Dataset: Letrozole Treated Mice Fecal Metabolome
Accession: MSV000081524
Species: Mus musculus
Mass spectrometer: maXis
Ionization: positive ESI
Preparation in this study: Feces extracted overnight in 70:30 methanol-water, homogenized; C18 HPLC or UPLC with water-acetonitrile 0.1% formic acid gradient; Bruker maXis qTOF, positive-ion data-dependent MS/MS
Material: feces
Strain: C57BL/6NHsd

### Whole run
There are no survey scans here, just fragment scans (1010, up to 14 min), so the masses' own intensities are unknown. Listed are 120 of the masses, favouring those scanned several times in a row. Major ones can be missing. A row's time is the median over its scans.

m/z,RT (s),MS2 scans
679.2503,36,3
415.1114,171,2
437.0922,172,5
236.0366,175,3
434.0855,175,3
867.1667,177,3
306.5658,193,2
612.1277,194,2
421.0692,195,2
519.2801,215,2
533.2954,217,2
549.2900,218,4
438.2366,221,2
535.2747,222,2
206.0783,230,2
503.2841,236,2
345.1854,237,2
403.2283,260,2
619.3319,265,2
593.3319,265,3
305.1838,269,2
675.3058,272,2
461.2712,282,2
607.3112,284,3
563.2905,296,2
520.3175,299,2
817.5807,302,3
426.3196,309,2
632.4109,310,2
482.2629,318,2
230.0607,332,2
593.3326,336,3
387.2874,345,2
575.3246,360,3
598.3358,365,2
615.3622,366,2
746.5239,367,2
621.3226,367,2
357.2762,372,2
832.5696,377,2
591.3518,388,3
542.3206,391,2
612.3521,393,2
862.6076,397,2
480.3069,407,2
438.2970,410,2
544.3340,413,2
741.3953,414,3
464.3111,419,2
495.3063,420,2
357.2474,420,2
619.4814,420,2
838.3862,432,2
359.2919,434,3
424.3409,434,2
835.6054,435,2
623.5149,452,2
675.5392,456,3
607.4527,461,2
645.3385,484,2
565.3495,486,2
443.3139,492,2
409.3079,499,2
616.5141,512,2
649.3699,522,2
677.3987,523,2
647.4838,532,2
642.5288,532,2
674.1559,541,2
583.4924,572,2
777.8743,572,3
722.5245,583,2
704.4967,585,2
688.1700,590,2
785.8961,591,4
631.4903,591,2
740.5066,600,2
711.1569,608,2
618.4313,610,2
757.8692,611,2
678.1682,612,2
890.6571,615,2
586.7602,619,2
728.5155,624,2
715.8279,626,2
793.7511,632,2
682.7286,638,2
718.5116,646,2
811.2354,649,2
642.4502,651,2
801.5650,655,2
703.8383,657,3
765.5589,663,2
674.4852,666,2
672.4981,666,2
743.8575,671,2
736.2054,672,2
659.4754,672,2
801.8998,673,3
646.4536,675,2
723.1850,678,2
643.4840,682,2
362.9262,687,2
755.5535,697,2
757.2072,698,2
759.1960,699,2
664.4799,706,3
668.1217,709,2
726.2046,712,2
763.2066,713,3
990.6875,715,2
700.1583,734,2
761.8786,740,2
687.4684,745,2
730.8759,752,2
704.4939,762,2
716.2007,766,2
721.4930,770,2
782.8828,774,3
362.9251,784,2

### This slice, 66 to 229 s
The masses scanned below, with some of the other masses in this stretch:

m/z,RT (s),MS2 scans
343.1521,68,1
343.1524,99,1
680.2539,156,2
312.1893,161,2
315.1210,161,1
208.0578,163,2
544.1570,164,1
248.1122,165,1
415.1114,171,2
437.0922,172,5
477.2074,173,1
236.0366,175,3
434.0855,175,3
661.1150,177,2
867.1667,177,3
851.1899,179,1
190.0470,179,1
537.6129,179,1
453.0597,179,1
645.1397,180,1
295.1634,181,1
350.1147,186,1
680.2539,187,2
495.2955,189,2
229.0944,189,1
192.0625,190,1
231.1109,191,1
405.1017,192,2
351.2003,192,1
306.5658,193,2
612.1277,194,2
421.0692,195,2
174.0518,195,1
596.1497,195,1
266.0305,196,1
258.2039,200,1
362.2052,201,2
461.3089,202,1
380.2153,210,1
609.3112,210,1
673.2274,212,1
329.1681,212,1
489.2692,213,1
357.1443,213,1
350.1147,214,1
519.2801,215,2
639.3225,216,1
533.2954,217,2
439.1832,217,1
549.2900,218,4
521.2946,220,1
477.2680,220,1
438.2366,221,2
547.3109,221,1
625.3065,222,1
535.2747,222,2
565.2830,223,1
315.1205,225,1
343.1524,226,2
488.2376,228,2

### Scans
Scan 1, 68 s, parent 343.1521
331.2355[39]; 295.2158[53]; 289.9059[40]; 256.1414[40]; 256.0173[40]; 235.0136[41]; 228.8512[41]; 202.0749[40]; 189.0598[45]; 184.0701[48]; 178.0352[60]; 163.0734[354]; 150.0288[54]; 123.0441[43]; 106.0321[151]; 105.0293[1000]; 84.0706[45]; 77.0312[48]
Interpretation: Ion formula C20H23O5+; adduct and structure open. Some main peaks are unassigned, so the spectrum may be mixed.

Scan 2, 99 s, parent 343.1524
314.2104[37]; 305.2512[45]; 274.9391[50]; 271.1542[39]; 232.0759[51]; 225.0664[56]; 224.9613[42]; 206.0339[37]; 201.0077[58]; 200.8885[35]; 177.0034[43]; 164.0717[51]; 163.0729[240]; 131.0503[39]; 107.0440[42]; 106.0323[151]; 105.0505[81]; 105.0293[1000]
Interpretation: Ion formula C20H23O5+; adduct and structure open. Some main peaks are unassigned, so the spectrum may be mixed.

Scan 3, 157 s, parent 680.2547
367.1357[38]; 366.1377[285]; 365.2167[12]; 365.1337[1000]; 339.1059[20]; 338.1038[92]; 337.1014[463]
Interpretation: Ranked ion formulas (unconfirmed): C32H42NO15+, score 0.22.

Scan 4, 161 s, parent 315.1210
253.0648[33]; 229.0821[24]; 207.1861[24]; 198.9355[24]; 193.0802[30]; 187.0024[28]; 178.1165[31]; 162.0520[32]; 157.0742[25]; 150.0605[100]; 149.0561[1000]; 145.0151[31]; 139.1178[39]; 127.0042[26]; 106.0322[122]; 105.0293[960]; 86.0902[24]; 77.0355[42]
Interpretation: Ion formula C18H19O5+; adduct and structure open. Some main peaks are unassigned, so the spectrum may be mixed.

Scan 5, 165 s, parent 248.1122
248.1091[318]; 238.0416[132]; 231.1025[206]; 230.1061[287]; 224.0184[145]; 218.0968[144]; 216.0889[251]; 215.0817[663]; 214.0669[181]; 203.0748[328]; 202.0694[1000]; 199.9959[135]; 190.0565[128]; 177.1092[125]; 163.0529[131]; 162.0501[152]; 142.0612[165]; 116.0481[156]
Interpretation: Precursor loses C2H6O to 202.0694.

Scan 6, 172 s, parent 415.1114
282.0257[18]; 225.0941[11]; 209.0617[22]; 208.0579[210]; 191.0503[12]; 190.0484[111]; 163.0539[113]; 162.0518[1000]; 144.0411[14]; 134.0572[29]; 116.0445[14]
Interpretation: Ion formula probably C20H19N2O8+. This ion alone may not settle the call.

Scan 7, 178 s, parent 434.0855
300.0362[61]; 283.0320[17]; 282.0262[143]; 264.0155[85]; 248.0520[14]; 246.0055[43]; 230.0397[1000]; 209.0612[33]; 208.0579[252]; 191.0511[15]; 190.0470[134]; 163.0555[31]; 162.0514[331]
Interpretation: Ranked ion formulas (unconfirmed): C15H20N3O10S+, score 0.39.

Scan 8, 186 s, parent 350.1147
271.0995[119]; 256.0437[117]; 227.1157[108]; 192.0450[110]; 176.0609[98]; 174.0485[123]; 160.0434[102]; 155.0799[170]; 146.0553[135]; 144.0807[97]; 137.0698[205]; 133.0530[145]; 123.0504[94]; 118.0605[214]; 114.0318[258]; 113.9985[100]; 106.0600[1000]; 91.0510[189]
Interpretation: [M+H]+ of C16H19N3O4S; probably Ampicillin, CC1(C)SC2C(NC(=O)C(N)c3ccccc3)C(=O)N2C1C(=O)O or a near isomer.
Peak formulas, by exact mass:
113.9985 = C4H4NOS+
118.0605 = C3H8N3O2+
137.0698 = C7H9N2O+
146.0553 = C4H8N3O3+
155.0799 = C7H11N2O2+ loss of C9H9NO2S
174.0485 = C5H8N3O4+ loss of C11H12S
192.0450 = C10H10NOS+ loss of C6H10N2O3
227.1157 = C14H15N2O+ loss of C2H5NO3S

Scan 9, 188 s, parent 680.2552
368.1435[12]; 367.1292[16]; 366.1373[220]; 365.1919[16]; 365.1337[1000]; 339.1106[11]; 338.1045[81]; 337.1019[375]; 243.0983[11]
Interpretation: Ranked ion formulas (unconfirmed): C32H42NO15+, score 0.21.

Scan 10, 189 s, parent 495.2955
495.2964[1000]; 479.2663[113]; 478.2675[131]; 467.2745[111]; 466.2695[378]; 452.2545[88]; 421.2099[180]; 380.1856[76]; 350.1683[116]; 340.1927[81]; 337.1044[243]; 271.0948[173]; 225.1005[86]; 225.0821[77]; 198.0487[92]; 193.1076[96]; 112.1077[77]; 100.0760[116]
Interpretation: Precursor loses NH3 to 478.2675. Ranked ion formulas (unconfirmed): C25H43N4O4S+, score 0.15.

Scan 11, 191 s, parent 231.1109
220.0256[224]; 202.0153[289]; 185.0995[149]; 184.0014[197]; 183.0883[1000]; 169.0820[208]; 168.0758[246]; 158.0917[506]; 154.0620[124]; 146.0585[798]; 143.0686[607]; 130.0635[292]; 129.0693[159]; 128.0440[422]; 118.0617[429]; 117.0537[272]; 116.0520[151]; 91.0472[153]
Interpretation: C13H15N2O2+; most likely C13H14N2O2 as [M+H]+. No structure assigned. Some main peaks are unassigned, so the spectrum may be mixed.

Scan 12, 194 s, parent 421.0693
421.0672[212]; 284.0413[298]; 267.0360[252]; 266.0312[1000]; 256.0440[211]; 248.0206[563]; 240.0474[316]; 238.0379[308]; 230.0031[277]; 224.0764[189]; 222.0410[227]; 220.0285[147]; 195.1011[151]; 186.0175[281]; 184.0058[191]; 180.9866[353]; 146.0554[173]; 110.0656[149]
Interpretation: Ranked ion formulas (unconfirmed): C18H17N2O8S+, score 0.24.

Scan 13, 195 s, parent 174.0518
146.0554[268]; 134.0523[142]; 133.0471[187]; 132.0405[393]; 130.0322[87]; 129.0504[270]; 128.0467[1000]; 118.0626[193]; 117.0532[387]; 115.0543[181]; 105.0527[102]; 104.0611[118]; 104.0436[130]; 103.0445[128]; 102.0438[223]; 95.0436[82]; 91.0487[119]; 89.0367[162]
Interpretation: Precursor loses CO to 146.0554, C2H2O to 132.0405. Low-mass fragments fit 117.0532 C5H9O3+, 105.0527 C4H9O3+.

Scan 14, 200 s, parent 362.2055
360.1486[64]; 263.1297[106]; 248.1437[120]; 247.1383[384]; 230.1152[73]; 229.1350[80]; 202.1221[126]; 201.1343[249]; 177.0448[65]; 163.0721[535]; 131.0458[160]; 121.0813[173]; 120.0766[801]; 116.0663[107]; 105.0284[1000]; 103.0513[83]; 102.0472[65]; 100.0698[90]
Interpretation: Ion formula probably C19H28N3O4+.
Peak formulas, by exact mass:
105.0284 = C2H5N2O3+
131.0458 = C7H5N3+•
163.0721 = C8H9N3O+•
230.1152 = C14H16NO2+ loss of C5H12N2O2

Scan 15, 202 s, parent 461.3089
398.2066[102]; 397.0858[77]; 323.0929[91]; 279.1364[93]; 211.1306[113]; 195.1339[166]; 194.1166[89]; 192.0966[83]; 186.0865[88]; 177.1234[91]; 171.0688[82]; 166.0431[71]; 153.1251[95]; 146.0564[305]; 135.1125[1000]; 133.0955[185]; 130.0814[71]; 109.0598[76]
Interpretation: Low-mass fragments fit 133.0955 C5H13N2O2+.

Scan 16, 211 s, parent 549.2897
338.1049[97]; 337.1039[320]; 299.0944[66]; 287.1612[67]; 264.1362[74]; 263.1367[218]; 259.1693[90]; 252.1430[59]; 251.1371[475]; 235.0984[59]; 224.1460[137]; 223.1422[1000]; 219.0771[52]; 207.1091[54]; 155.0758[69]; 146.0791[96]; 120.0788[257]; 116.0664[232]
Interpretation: C27H41N4O8+; most likely C27H40N4O8 as [M+H]+. No structure assigned. A better scan would help confirm this.
Peak formulas, by exact mass:
120.0788 = C8H10N+
146.0791 = C6H12NO3+
207.1091 = C11H15N2O2+
219.0771 = C16H11O+
223.1422 = C12H19N2O2+
251.1371 = C13H19N2O3+
263.1367 = C14H19N2O3+
264.1362 = C18H18NO+
287.1612 = C18H23O3+
299.0944 = C11H15N4O6+

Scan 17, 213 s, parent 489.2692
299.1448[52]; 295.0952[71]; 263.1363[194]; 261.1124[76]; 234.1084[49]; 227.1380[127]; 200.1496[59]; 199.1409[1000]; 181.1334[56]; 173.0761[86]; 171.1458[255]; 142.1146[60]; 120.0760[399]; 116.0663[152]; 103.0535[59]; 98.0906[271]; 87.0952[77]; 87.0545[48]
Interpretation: Ion formula probably C25H37N4O6+. This spectrum alone may not be enough to confirm it.
Peak formulas, by exact mass:
87.0545 = C3H7N2O+
103.0535 = C8H7+
120.0760 = C3H10N3O2+
199.1409 = C10H19N2O2+
227.1380 = C11H19N2O3+
263.1363 = C14H19N2O3+
299.1448 = C15H23O6+ loss of C10H14N4

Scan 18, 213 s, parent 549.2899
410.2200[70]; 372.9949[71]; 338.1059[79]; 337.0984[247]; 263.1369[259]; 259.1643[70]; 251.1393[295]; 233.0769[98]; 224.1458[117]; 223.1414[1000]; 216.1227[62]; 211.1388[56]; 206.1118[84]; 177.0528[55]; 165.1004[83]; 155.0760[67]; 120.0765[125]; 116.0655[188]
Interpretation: Ion formula probably C27H41N4O8+. A better scan would help confirm this.
Peak formulas, by exact mass:
165.1004 = C9H13N2O+
177.0528 = C10H9O3+
206.1118 = C7H16N3O4+
211.1388 = C6H19N4O4+
223.1414 = C12H19N2O2+
251.1393 = C18H19O+
263.1369 = C14H19N2O3+
337.0984 = C15H17N2O7+

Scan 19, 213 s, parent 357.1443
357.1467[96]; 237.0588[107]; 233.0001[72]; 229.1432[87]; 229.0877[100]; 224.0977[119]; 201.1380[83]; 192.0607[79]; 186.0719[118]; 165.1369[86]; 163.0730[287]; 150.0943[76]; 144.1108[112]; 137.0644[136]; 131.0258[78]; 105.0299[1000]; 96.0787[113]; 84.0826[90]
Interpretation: Low-mass fragments fit 165.1369 C10H17N2+, 144.1108 C6H14N3O+.

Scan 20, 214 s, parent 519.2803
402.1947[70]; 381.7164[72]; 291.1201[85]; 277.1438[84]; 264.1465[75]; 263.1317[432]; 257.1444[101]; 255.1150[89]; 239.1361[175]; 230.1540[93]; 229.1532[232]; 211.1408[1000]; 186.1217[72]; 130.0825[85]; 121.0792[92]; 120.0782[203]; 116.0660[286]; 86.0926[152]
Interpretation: Ion formula probably C26H39N4O7+.
Peak formulas, by exact mass:
186.1217 = C8H16N3O2+
211.1408 = C11H19N2O2+
229.1532 = C11H21N2O3+
239.1361 = C12H19N2O3+
257.1444 = C7H21N4O6+
263.1317 = C9H19N4O5+
264.1465 = C17H18N3+
291.1201 = C16H19O5+

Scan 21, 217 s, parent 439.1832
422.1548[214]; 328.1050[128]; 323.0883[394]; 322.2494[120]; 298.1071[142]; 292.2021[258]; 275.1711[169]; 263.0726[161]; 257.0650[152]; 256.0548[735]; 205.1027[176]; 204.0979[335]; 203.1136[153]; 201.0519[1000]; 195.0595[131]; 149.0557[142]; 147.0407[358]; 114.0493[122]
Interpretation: Precursor loses NH3 to 422.1548. Ranked ion formulas (unconfirmed): C22H28N2NaO6+, score 0.13.

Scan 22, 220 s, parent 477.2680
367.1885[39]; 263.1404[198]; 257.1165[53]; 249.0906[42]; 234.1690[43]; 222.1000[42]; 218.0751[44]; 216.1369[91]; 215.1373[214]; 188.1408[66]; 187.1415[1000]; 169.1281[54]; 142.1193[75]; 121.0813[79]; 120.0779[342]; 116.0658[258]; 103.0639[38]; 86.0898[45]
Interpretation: Ion formula probably C24H37N4O6+.
Peak formulas, by exact mass:
187.1415 = C9H19N2O2+
188.1408 = C13H18N+
215.1373 = C10H19N2O3+
216.1369 = C14H18NO+
218.0751 = C7H12N3O5+
222.1000 = C14H12N3+
234.1690 = C11H24NO4+

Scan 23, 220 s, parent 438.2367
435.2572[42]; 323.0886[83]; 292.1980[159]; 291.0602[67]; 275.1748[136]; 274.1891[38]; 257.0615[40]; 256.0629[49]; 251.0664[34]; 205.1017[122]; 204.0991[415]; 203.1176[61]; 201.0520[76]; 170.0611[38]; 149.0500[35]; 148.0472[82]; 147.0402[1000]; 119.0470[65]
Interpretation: [M+H]+ of C25H31N3O4; best candidate, uncertain: Dicoumaroyl Spermidine, O=C(C=Cc1ccc(O)cc1)NCCCCNCCCNC(=O)C=Cc1ccc(O)cc1.
Peak formulas, by exact mass:
119.0470 = C8H7O+
147.0402 = C7H5N3O+•
201.0520 = C12H9O3+
204.0991 = C12H14NO2+
275.1748 = C21H23+ loss of C4H9N3O4
292.1980 = C16H26N3O2+ loss of C9H6O2
Ranked candidates for C25H31N3O4 [M+H]+:
Dicoumaroyl Spermidine, O=C(C=Cc1ccc(O)cc1)NCCCCNCCCNC(=O)C=Cc1ccc(O)cc1 51%
O=C1CC(c2ccc(O)cc2)NCCCN(C(=O)C=Cc2ccc(O)cc2)CCCCN1 18%
something else 31%

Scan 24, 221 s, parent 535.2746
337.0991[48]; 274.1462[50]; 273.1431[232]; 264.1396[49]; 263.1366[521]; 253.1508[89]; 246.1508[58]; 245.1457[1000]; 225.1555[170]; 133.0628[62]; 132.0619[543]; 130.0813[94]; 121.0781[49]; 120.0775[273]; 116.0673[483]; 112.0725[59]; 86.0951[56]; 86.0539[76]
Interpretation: C26H39N4O8+; most likely C26H38N4O8 as [M+H]+. No structure assigned.
Peak formulas, by exact mass:
86.0951 = C5H12N+
245.1457 = C11H21N2O4+
253.1508 = C13H21N2O3+
263.1366 = C14H19N2O3+
273.1431 = C12H21N2O5+
337.0991 = C15H17N2O7+ loss of C11H22N2O

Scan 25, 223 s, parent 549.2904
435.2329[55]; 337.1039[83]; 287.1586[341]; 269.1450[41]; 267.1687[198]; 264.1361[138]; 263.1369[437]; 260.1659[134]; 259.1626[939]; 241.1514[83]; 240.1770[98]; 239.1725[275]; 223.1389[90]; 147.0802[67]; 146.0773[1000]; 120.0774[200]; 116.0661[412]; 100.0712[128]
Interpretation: Ion formula probably C27H41N4O8+.
Peak formulas, by exact mass:
239.1725 = C13H23N2O2+
241.1514 = C12H21N2O3+
259.1626 = C12H23N2O4+
263.1369 = C14H19N2O3+
264.1361 = C18H18NO+
267.1687 = C14H23N2O3+
269.1450 = C13H21N2O4+
287.1586 = C13H23N2O5+

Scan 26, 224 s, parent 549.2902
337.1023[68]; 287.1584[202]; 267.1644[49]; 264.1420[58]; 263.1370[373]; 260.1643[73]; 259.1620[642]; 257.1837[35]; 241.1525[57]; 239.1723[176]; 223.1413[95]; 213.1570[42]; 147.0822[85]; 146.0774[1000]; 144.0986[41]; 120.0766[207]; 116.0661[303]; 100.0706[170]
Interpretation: Ion formula probably C27H41N4O8+.
Peak formulas, by exact mass:
213.1570 = C11H21N2O2+
223.1413 = C12H19N2O2+
239.1723 = C13H23N2O2+
241.1525 = C12H21N2O3+
259.1620 = C12H23N2O4+
263.1370 = C14H19N2O3+
267.1644 = C9H23N4O5+
287.1584 = C13H23N2O5+

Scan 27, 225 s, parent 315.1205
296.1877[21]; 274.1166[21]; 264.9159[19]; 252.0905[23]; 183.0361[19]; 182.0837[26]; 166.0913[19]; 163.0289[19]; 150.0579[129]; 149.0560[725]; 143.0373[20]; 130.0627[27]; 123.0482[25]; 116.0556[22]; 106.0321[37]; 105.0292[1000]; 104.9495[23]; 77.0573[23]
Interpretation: Ion formula C18H19O5+; adduct and structure open. Some main peaks are unassigned, so the spectrum may be mixed.

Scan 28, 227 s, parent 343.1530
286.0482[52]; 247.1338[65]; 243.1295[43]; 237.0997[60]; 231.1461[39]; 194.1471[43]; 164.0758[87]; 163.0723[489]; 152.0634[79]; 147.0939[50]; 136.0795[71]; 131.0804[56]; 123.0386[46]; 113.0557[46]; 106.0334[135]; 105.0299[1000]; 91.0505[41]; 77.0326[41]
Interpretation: Ion formula C20H23O5+; adduct and structure open. Some main peaks are unassigned, so the spectrum may be mixed.

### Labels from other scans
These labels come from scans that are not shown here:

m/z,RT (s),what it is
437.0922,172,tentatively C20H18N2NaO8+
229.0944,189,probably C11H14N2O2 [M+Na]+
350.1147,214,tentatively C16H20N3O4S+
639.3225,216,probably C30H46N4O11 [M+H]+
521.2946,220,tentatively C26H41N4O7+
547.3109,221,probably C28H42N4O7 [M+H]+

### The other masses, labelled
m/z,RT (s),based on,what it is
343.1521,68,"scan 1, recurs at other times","probably C20H23O5+ (the spectrum may be mixed) (perhaps background, or a peak's tail)"
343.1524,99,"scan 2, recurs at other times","probably C20H23O5+ (the spectrum may be mixed) (perhaps background, or a peak's tail)"
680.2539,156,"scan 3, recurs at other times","not assigned (perhaps background, or a peak's tail)"
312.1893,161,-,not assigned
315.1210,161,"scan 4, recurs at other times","probably C18H19O5+ (the spectrum may be mixed) (perhaps background, or a peak's tail)"
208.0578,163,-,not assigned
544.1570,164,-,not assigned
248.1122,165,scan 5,not assigned
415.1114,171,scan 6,tentatively C20H19N2O8+
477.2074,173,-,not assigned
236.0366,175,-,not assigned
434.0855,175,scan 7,not assigned
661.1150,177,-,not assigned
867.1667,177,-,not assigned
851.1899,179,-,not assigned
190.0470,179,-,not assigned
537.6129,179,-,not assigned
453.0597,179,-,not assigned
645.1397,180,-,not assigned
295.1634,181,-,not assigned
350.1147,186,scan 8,"likely Ampicillin or an isomer, C16H19N3O4S [M+H]+"
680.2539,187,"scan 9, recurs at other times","not assigned (perhaps background, or a peak's tail)"
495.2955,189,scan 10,not assigned
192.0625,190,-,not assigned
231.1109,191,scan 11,probably C13H14N2O2 [M+H]+ (the spectrum may be mixed)
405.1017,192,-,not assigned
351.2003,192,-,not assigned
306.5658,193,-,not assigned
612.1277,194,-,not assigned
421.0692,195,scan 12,not assigned
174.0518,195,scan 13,not assigned
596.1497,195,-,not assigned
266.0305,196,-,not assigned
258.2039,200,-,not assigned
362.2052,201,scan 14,tentatively C19H28N3O4+
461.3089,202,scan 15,not assigned
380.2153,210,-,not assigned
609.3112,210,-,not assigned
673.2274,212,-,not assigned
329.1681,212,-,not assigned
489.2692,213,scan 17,tentatively C25H37N4O6+
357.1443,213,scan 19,not assigned
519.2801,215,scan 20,tentatively C26H39N4O7+
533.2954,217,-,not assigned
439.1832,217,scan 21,not assigned
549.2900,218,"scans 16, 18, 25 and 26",probably C27H40N4O8 [M+H]+
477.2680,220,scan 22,tentatively C24H37N4O6+
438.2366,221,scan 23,"tentatively Dicoumaroyl Spermidine, C25H31N3O4 [M+H]+"
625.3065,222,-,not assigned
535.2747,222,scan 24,probably C26H38N4O8 [M+H]+
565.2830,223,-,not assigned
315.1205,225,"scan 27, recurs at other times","probably C18H19O5+ (the spectrum may be mixed) (perhaps background, or a peak's tail)"
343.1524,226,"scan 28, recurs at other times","probably C20H23O5+ (the spectrum may be mixed) (perhaps background, or a peak's tail)"
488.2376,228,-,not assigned